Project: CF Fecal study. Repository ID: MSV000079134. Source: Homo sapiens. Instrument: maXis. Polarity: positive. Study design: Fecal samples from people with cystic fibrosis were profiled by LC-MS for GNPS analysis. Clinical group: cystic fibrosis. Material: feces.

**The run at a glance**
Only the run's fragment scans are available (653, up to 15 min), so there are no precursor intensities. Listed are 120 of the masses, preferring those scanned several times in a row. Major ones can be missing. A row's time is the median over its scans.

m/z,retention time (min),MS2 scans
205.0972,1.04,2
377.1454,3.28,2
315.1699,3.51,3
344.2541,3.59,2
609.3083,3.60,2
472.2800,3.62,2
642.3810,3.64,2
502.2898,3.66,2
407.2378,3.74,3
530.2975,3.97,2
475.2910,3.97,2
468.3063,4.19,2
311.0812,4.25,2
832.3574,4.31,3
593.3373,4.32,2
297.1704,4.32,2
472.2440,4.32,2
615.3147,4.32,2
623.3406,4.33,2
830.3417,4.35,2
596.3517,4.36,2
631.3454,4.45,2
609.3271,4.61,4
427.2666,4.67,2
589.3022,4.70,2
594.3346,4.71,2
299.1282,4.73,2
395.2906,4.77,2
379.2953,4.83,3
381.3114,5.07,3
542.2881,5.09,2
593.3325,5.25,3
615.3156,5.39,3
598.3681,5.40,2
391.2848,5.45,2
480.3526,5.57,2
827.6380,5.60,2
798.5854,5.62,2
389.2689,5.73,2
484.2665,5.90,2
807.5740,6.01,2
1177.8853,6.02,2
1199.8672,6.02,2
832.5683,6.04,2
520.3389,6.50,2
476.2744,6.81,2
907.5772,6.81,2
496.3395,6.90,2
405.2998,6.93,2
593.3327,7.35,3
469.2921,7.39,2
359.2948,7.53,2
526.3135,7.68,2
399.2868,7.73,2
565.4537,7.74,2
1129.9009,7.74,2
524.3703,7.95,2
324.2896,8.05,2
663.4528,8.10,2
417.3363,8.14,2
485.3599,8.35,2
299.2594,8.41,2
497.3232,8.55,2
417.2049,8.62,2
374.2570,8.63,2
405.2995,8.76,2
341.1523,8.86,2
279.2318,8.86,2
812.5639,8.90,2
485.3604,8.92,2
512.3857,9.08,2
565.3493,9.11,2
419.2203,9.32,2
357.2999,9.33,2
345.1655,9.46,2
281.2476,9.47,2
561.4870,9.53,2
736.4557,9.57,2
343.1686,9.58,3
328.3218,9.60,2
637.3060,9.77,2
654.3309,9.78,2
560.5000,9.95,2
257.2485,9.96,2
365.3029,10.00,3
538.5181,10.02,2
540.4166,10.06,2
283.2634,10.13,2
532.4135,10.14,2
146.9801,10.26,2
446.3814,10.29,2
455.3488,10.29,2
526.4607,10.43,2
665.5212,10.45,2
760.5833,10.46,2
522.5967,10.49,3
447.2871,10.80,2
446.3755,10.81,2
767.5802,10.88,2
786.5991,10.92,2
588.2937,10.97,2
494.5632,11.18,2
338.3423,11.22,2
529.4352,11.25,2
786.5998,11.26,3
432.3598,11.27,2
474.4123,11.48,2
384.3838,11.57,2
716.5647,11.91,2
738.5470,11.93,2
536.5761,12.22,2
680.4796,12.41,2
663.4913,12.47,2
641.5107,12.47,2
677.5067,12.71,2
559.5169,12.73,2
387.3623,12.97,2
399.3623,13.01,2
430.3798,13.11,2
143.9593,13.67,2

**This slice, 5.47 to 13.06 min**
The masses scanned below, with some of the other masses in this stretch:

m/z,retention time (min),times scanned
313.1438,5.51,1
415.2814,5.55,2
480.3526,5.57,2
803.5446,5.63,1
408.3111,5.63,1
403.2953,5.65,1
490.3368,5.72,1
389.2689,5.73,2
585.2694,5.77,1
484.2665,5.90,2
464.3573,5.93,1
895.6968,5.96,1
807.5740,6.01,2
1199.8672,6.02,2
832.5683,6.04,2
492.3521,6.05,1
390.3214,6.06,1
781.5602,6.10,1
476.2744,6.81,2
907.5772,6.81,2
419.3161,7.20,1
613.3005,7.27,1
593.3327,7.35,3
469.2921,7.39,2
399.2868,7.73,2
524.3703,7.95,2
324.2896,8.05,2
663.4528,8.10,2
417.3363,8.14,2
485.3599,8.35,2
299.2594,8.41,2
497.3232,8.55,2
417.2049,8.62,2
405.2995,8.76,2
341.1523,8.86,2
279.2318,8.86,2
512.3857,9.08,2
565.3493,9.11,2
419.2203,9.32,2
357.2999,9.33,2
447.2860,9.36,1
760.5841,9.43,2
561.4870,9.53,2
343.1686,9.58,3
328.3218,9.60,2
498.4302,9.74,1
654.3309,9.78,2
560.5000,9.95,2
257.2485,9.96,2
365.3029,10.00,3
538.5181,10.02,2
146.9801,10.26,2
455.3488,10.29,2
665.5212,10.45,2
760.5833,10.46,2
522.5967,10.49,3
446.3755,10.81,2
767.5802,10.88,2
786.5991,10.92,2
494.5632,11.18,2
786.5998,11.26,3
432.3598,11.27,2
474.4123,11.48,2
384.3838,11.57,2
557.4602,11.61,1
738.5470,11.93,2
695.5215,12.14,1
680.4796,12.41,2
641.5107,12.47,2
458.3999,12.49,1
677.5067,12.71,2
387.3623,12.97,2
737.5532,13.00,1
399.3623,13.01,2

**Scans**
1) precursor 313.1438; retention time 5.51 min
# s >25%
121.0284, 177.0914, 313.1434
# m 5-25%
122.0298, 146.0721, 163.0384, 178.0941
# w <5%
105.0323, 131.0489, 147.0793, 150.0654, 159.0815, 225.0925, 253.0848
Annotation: The ion is C19H21O4+. Confidence 0.99.
Fragment ions: 313.1434 C19H21O4+ precursor; 253.0848 C16H13O3+ loss of C3H8O; 177.0914 C11H13O2+ loss of C8H8O2; 163.0384 C9H7O3+ loss of C10H14O; 147.0793 C10H11O+ loss of C9H10O3; 146.0721 C10H10O+•; 131.0489 C9H7O+ loss of C10H14O3; 121.0284 C7H5O2+ loss of C12H16O2

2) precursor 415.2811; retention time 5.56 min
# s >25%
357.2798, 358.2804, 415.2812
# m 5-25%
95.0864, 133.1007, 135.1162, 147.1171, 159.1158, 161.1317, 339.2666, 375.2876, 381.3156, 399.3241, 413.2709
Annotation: The ion is C24H40NaO4+. Confidence 1.00. Likely class: Steroids and steroid derivatives.
Fragment ions: 415.2812 C24H40NaO4+ precursor; 357.2798 C24H37O2+; 161.1317 C12H17+; 159.1158 C12H15+; 147.1171 C11H15+; 135.1162 C10H15+; 133.1007 C10H13+; 95.0864 C7H11+

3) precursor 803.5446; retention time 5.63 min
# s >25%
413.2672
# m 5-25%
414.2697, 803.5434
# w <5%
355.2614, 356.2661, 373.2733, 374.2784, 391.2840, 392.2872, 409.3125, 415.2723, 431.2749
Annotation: The ion is C48H76NaO8+. Confidence 1.00. Likely class: Steroids and steroid derivatives.

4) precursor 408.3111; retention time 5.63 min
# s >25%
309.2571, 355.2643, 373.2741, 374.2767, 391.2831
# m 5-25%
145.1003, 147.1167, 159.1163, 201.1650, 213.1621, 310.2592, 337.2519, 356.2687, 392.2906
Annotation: Tentatively 12-Ketolithocholic acid, CC(CCC(=O)O)C1CCC2C3CCC4CC(O)CCC4(C)C3CC(=O)C12C (C24H38O4, [M+NH4]+). Confidence 0.56. Likely class: Steroids and steroid derivatives.
Chance of each structure for C24H38O4 [M+NH4]+: 12-Ketolithocholic acid, CC(CCC(=O)O)C1CCC2C3CCC4CC(O)CCC4(C)C3CC(=O)C12C, p=56%; 7beta-Hydroxy-12-oxo-5beta-cholan-24-oic Acid, CC(CCC(=O)O)C1CCC2C3C(O)CC4CCCCC4(C)C3CC(=O)C12C, p=7%; 3a,7k-chenodeoxy-cholic-acid, CC(CCC(=O)O)C1CCC2C3C(=O)CC4CC(O)CCC4(C)C3CCC12C, p=6%; other, p=31%
Fragment ions: 392.2906 C24H40O4+•; 391.2831 C24H39O4+ loss of NH3; 373.2741 C24H37O3+ loss of H2O + NH3; 355.2643 C24H35O2+ loss of 2 H2O + NH3; 337.2519 C24H33O+; 309.2571 C23H33+; 159.1163 C12H15+; 147.1167 C11H15+; 145.1003 C11H13+

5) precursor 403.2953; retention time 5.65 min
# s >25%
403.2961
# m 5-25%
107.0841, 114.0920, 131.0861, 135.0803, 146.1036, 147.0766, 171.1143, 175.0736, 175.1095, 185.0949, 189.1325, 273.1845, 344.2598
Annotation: Tentative composition C24H39N2O3+.

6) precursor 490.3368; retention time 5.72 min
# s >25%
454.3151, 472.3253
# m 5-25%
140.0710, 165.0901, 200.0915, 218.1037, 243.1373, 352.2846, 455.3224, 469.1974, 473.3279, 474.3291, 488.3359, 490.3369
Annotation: Formula only (level 4): C25H47NO8, [M+H]+.
Fragment ions: 490.3369 C25H48NO8+ precursor; 472.3253 C25H46NO7+ loss of H2O; 454.3151 C25H44NO6+ loss of 2 H2O; 352.2846 C21H38NO3+ loss of C4H10O5; 243.1373 C16H19O2+; 200.0915 C9H14NO4+; 165.0901 C10H13O2+; 140.0710 C7H10NO2+

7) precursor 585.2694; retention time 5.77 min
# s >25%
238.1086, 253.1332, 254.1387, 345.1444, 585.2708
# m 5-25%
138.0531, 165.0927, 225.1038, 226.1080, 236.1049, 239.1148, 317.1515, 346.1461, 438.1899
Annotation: Ion C33H37N4O6+, likely [M+H]+ of C33H36N4O6; structure open. Confidence 0.95. Likely class: Tetrapyrroles and derivatives.
Chance of each structure for C33H36N4O6 [M+H]+: C=CC1=C(C)C(=Cc2[nH]c(Cc3[nH]c(C=C4NC(=O)C(C)=C4CCC(=O)O)c(CCC(=O)O)c3C)c(C)c2C=C)NC1=O, p=7%; C=CC1=C(C)C(=O)NC1=Cc1[nH]c(Cc2[nH]c(C=C3NC(=O)C(C)=C3CCC(=O)O)c(CCC(=O)O)c2C)c(C)c1C=C, p=6%; C=CC1=C(C)C(=O)NC1=Cc1[nH]c(Cc2[nH]c(C=C3NC(=O)C(C)=C3CCC(=O)O)c(CCC(=O)O)c2C)c(C=C)c1C, p=5%; other, p=82%
Fragment ions: 585.2708 C33H37N4O6+ precursor; 438.1899 C25H28NO6+ loss of C8H9N3; 345.1444 C18H21N2O5+; 253.1332 C16H17N2O+; 226.1080 C11H16NO4+

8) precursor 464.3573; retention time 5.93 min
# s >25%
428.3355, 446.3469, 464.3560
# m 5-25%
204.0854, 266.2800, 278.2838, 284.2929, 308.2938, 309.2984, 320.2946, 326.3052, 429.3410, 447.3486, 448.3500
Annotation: Ion C24H50NO7+, likely [M+H]+ of C24H49NO7; structure open. Confidence 0.86.
Chance of each structure for C24H49NO7 [M+H]+: CCCCCCCCCCCCCCCC(O)C(N)C(O)C1OC(CO)C(O)C(O)C1O, p=31%; CCCCCCCCCCCCCCCC(O)C(CO)NC(C=O)C(O)C(O)C(O)CO (in silico), p=3%; other, p=66%
Fragment ions: 464.3560 C24H50NO7+ precursor; 446.3469 C24H48NO6+ loss of H2O; 428.3355 C24H46NO5+ loss of 2 H2O; 326.3052 C20H40NO2+ loss of C4H10O5; 320.2946 C21H38NO+; 204.0854 C8H14NO5+

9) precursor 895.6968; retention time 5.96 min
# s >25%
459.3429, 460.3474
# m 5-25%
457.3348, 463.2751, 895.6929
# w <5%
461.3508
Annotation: The ion is C54H96NaO8+. Confidence 1.00. Likely class: Steroids and steroid derivatives.
Fragment ions: 895.6929 C54H96NaO8+ precursor; 459.3429 C27H48NaO4+

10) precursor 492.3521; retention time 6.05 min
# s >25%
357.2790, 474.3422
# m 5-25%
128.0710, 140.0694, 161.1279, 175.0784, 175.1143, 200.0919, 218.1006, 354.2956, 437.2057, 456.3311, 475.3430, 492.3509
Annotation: Mass differences fit H2O to 474.3422, 2 H2O to 456.3311. Candidate ion formulas, none certain: C25H50NO8+ 0.87. If right, neutral C25H49NO8, [M+H]+. Under C25H50NO8+: peaks explained: 474.3422 C25H48NO7+, 456.3311 C25H46NO6+, 357.2790 C24H37O2+, 200.0919 C9H14NO4+, 128.0710 C6H10NO2+.

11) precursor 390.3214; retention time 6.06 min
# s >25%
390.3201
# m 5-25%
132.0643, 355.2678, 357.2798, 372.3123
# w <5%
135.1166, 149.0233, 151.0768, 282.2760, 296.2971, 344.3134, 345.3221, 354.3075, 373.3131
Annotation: Tentative composition C21H44NO5+.

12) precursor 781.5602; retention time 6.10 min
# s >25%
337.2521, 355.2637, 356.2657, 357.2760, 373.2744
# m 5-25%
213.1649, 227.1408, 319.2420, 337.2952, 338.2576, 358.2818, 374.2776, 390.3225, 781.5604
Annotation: Tentative composition C48H77O8+. This ion alone may not settle the call. Confidence 0.77.
Fragment ions: 781.5604 C48H77O8+ precursor; 373.2744 C24H37O3+; 355.2637 C24H35O2+; 337.2521 C24H33O+; 319.2420 C24H31+

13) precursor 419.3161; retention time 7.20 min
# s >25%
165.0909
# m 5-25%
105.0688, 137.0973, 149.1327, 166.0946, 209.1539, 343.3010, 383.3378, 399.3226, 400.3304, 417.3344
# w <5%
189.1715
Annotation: Tentative composition C26H43O4+. This ion alone may not settle the call. Confidence 0.63.
Fragment ions: 209.1539 C13H21O2+; 165.0909 C10H13O2+; 149.1327 C11H17+; 105.0688 C8H9+

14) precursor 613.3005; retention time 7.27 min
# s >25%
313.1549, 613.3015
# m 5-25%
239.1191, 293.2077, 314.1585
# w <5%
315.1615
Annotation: Tentatively C=CC1=C(C)C(=Cc2[nH]c(Cc3[nH]c(C=C4NC(=O)C(C=C)=C4C)c(C)c3CCC(=O)OC)c(CCC(=O)OC)c2C)NC1=O or a related isomer (C35H40N4O6, [M+H]+). Confidence 0.51. Likely class: Tetrapyrroles and derivatives.
Fragment ions: 613.3015 C35H41N4O6+ precursor; 313.1549 C18H21N2O3+; 293.2077 C13H29N2O5+

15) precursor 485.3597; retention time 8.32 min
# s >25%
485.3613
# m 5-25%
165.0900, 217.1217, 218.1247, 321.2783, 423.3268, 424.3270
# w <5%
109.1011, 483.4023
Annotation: Tentative composition C29H50NaO4+. This ion alone may not settle the call. Confidence 0.72.
Fragment ions: 485.3613 C29H50NaO4+ precursor; 321.2783 C21H37O2+ loss of C8H13NaO2; 217.1217 C14H17O2+; 165.0900 C10H13O2+; 109.1011 C8H13+

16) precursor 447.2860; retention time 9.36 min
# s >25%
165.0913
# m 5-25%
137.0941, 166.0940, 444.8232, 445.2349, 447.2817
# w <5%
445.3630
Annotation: Tentative composition C28H40NaO3+. This ion alone may not settle the call. Confidence 0.58.
Fragment ions: 447.2817 C28H40NaO3+ precursor; 165.0913 C10H13O2+; 137.0941 C7H14NaO+

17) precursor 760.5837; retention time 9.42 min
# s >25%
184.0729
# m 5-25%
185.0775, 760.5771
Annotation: Ion C42H83NO8P+, likely [M+H]+ of C42H82NO8P; structure open. Confidence 0.87. Likely class: Glycerophospholipids. A better scan would help confirm this.
Fragment ions: 760.5771 C42H83NO8P+ precursor; 184.0729 C5H15NO4P+

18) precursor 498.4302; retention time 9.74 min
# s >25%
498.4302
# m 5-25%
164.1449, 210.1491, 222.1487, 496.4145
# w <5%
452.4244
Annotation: Tentative composition C33H56NO2+. Confidence 0.54.
Fragment ions: 498.4302 C33H56NO2+ precursor; 452.4244 C32H54N+ loss of CH2O2; 222.1487 C13H20NO2+; 210.1491 C12H20NO2+

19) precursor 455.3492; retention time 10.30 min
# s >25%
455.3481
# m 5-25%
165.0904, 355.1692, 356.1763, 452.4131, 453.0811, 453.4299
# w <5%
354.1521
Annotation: Tentative composition C28H48NaO3+. This ion alone may not settle the call.

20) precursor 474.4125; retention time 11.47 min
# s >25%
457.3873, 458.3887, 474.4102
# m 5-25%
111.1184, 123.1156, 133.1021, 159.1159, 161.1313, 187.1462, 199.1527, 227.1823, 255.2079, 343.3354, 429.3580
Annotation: Fragments with one fitting formula: 159.1159 C12H15+.

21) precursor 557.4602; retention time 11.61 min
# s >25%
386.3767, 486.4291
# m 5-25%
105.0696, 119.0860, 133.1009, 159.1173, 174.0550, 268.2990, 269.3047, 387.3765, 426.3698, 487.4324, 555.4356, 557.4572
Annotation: Fragments with one fitting formula: 133.1009 C10H13+, 119.0860 C9H11+, 105.0696 C8H9+.

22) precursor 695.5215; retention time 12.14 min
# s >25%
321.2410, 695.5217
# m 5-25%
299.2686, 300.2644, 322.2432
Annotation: Tentatively CCCCCCCCC=CCCCCCCCC(=O)OC1CCC2(C)C(C1)CC(O)C1C2CC(O)C2(C)C(C(C)CCC(=O)O)CCC12 or a related isomer (C42H72O6, [M+Na]+). This ion alone may not settle the call. Confidence 0.54.

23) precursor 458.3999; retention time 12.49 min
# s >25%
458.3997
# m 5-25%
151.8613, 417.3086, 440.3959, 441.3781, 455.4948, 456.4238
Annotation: Tentative composition C30H52NO2+.

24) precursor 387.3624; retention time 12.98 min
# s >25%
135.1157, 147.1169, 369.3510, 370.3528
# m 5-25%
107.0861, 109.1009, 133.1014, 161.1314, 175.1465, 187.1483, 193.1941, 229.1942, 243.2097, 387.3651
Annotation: Likely Cholesterol, CC(C)CCCC(C)C1CCC2C3CC=C4CC(O)CCC4(C)C3CCC12C or a close isomer (C27H46O, [M+H]+). Confidence 0.79. Likely class: Steroids and steroid derivatives.
Chance of each structure for C27H46O [M+H]+: Cholesterol, CC(C)CCCC(C)C1CCC2C3CC=C4CC(O)CCC4(C)C3CCC12C, p=23%; CC(C)CCCC(C)C1CC2C3CC=C4CC(O)CCC4(C)C3CCC2(C)C1, p=7%; CC(C)CCCC(C)C1CCC2C3=CCC4CCCC(O)C4(C)C3CCC21C, p=5%; CC(C)CCCC(C)C1CCC2(C)C3=CCC4CC(O)CCC4(C)C3CCC12, p=4%; other, p=61%
Fragment ions: 387.3651 C27H47O+ precursor; 369.3510 C27H45+ loss of H2O; 243.2097 C18H27+ loss of C9H20O; 229.1942 C17H25+ loss of C10H22O; 193.1941 C14H25+ loss of C13H22O; 187.1483 C14H19+; 161.1314 C12H17+; 147.1169 C11H15+; 135.1157 C10H15+; 133.1014 C10H13+; 109.1009 C8H13+; 107.0861 C8H11+

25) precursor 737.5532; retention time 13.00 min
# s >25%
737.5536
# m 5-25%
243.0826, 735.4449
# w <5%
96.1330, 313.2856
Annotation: Tentative composition C44H75NNaO6+. The selected precursor is its M+1 isotope peak. Confidence 0.64.

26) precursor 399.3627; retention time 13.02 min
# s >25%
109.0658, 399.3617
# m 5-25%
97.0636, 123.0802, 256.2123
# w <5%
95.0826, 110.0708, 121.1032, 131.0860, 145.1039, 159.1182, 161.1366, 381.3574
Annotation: The ion is C28H47O+. A better scan would help confirm this.

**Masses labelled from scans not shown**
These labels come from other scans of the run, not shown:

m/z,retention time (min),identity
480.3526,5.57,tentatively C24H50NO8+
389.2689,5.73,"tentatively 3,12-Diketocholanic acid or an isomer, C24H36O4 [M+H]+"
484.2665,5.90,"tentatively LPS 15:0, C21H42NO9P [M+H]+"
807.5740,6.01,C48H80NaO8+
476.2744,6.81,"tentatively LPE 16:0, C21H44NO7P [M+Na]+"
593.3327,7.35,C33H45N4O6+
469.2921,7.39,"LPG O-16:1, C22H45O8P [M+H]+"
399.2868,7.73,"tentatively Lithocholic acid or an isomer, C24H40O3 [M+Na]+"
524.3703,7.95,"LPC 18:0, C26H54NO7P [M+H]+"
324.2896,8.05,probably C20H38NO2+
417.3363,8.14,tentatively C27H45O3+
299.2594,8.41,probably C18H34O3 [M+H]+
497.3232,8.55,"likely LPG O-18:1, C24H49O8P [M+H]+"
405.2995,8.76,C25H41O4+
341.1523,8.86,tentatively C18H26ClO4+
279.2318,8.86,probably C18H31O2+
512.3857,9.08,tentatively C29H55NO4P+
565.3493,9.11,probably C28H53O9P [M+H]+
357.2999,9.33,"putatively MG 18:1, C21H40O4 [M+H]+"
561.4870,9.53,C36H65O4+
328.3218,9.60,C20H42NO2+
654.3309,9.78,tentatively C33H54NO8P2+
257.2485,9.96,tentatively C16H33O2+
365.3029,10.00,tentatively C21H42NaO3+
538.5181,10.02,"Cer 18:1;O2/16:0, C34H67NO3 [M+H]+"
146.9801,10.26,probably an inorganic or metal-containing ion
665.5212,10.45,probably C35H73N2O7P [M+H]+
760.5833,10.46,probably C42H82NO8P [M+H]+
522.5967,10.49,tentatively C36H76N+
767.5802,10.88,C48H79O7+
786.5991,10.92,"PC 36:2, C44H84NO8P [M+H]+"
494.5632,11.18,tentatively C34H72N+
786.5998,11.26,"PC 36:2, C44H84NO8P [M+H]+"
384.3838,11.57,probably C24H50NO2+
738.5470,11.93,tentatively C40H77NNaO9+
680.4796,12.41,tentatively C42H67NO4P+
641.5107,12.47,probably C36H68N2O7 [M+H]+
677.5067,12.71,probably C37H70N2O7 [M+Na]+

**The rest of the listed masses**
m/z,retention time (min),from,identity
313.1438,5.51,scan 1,C19H21O4+
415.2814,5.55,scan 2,C24H40NaO4+
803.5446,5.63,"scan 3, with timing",probably [2M+Na]+ of the molecule that gives 408.3111 (tentatively 12-Ketolithocholic acid)
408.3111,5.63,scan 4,"tentatively 12-Ketolithocholic acid, C24H38O4 [M+NH4]+"
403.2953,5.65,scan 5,tentatively C24H39N2O3+
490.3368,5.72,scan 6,probably C25H47NO8 [M+H]+
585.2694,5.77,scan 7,probably C33H36N4O6 [M+H]+
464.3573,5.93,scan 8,probably C24H49NO7 [M+H]+
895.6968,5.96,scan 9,C54H96NaO8+
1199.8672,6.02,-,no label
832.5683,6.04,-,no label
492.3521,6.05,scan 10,no label
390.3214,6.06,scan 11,tentatively C21H44NO5+
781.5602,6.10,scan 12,tentatively C48H77O8+
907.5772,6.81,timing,probably [2M+H]+ of the molecule that gives 476.2744 (tentatively LPE 16:0)
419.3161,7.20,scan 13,tentatively C26H43O4+
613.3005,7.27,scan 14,"tentatively C=CC1=C(C)C(=Cc2[nH]c(Cc3[nH]c(C=C4NC(=O)C(C=C)=C4C)c(C)c3CCC(=O)OC)c(CCC(=O)OC)c2C)NC1=O or an isomer, C35H40N4O6 [M+H]+"
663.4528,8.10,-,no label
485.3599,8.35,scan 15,tentatively C29H50NaO4+
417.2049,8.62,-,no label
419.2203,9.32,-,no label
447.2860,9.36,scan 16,tentatively C28H40NaO3+
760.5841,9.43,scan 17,probably C42H82NO8P [M+H]+
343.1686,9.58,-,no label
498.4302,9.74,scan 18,tentatively C33H56NO2+
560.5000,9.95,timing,probably [M+Na]+ of the molecule that gives 538.5181 (Cer 18:1;O2/16:0)
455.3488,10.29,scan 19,tentatively C28H48NaO3+
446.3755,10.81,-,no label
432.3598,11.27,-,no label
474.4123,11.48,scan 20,no label
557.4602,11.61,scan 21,no label
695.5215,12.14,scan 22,"tentatively CCCCCCCCC=CCCCCCCCC(=O)OC1CCC2(C)C(C1)CC(O)C1C2CC(O)C2(C)C(C(C)CCC(=O)O)CCC12 or an isomer, C42H72O6 [M+Na]+"
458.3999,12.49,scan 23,tentatively C30H52NO2+
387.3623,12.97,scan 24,"likely Cholesterol or an isomer, C27H46O [M+H]+"
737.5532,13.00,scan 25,perhaps an isotope peak of C44H75NNaO6+
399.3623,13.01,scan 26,probably C28H47O+

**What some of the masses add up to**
- At 5.63 min, 2 masses probably come from one molecule, tentatively 12-Ketolithocholic acid (C24H38O4): 408.3111 [M+NH4]+ and 803.5446 [2M+Na]+.
- At 6.81 min, 2 masses probably come from one molecule, tentatively LPE 16:0 (C21H44NO7P): 476.2744 [M+Na]+ and 907.5772 [2M+H]+.
- At 10.02 min, 2 masses probably come from one molecule, Cer 18:1;O2/16:0 (C34H67NO3): 538.5181 [M+H]+ and 560.5000 [M+Na]+.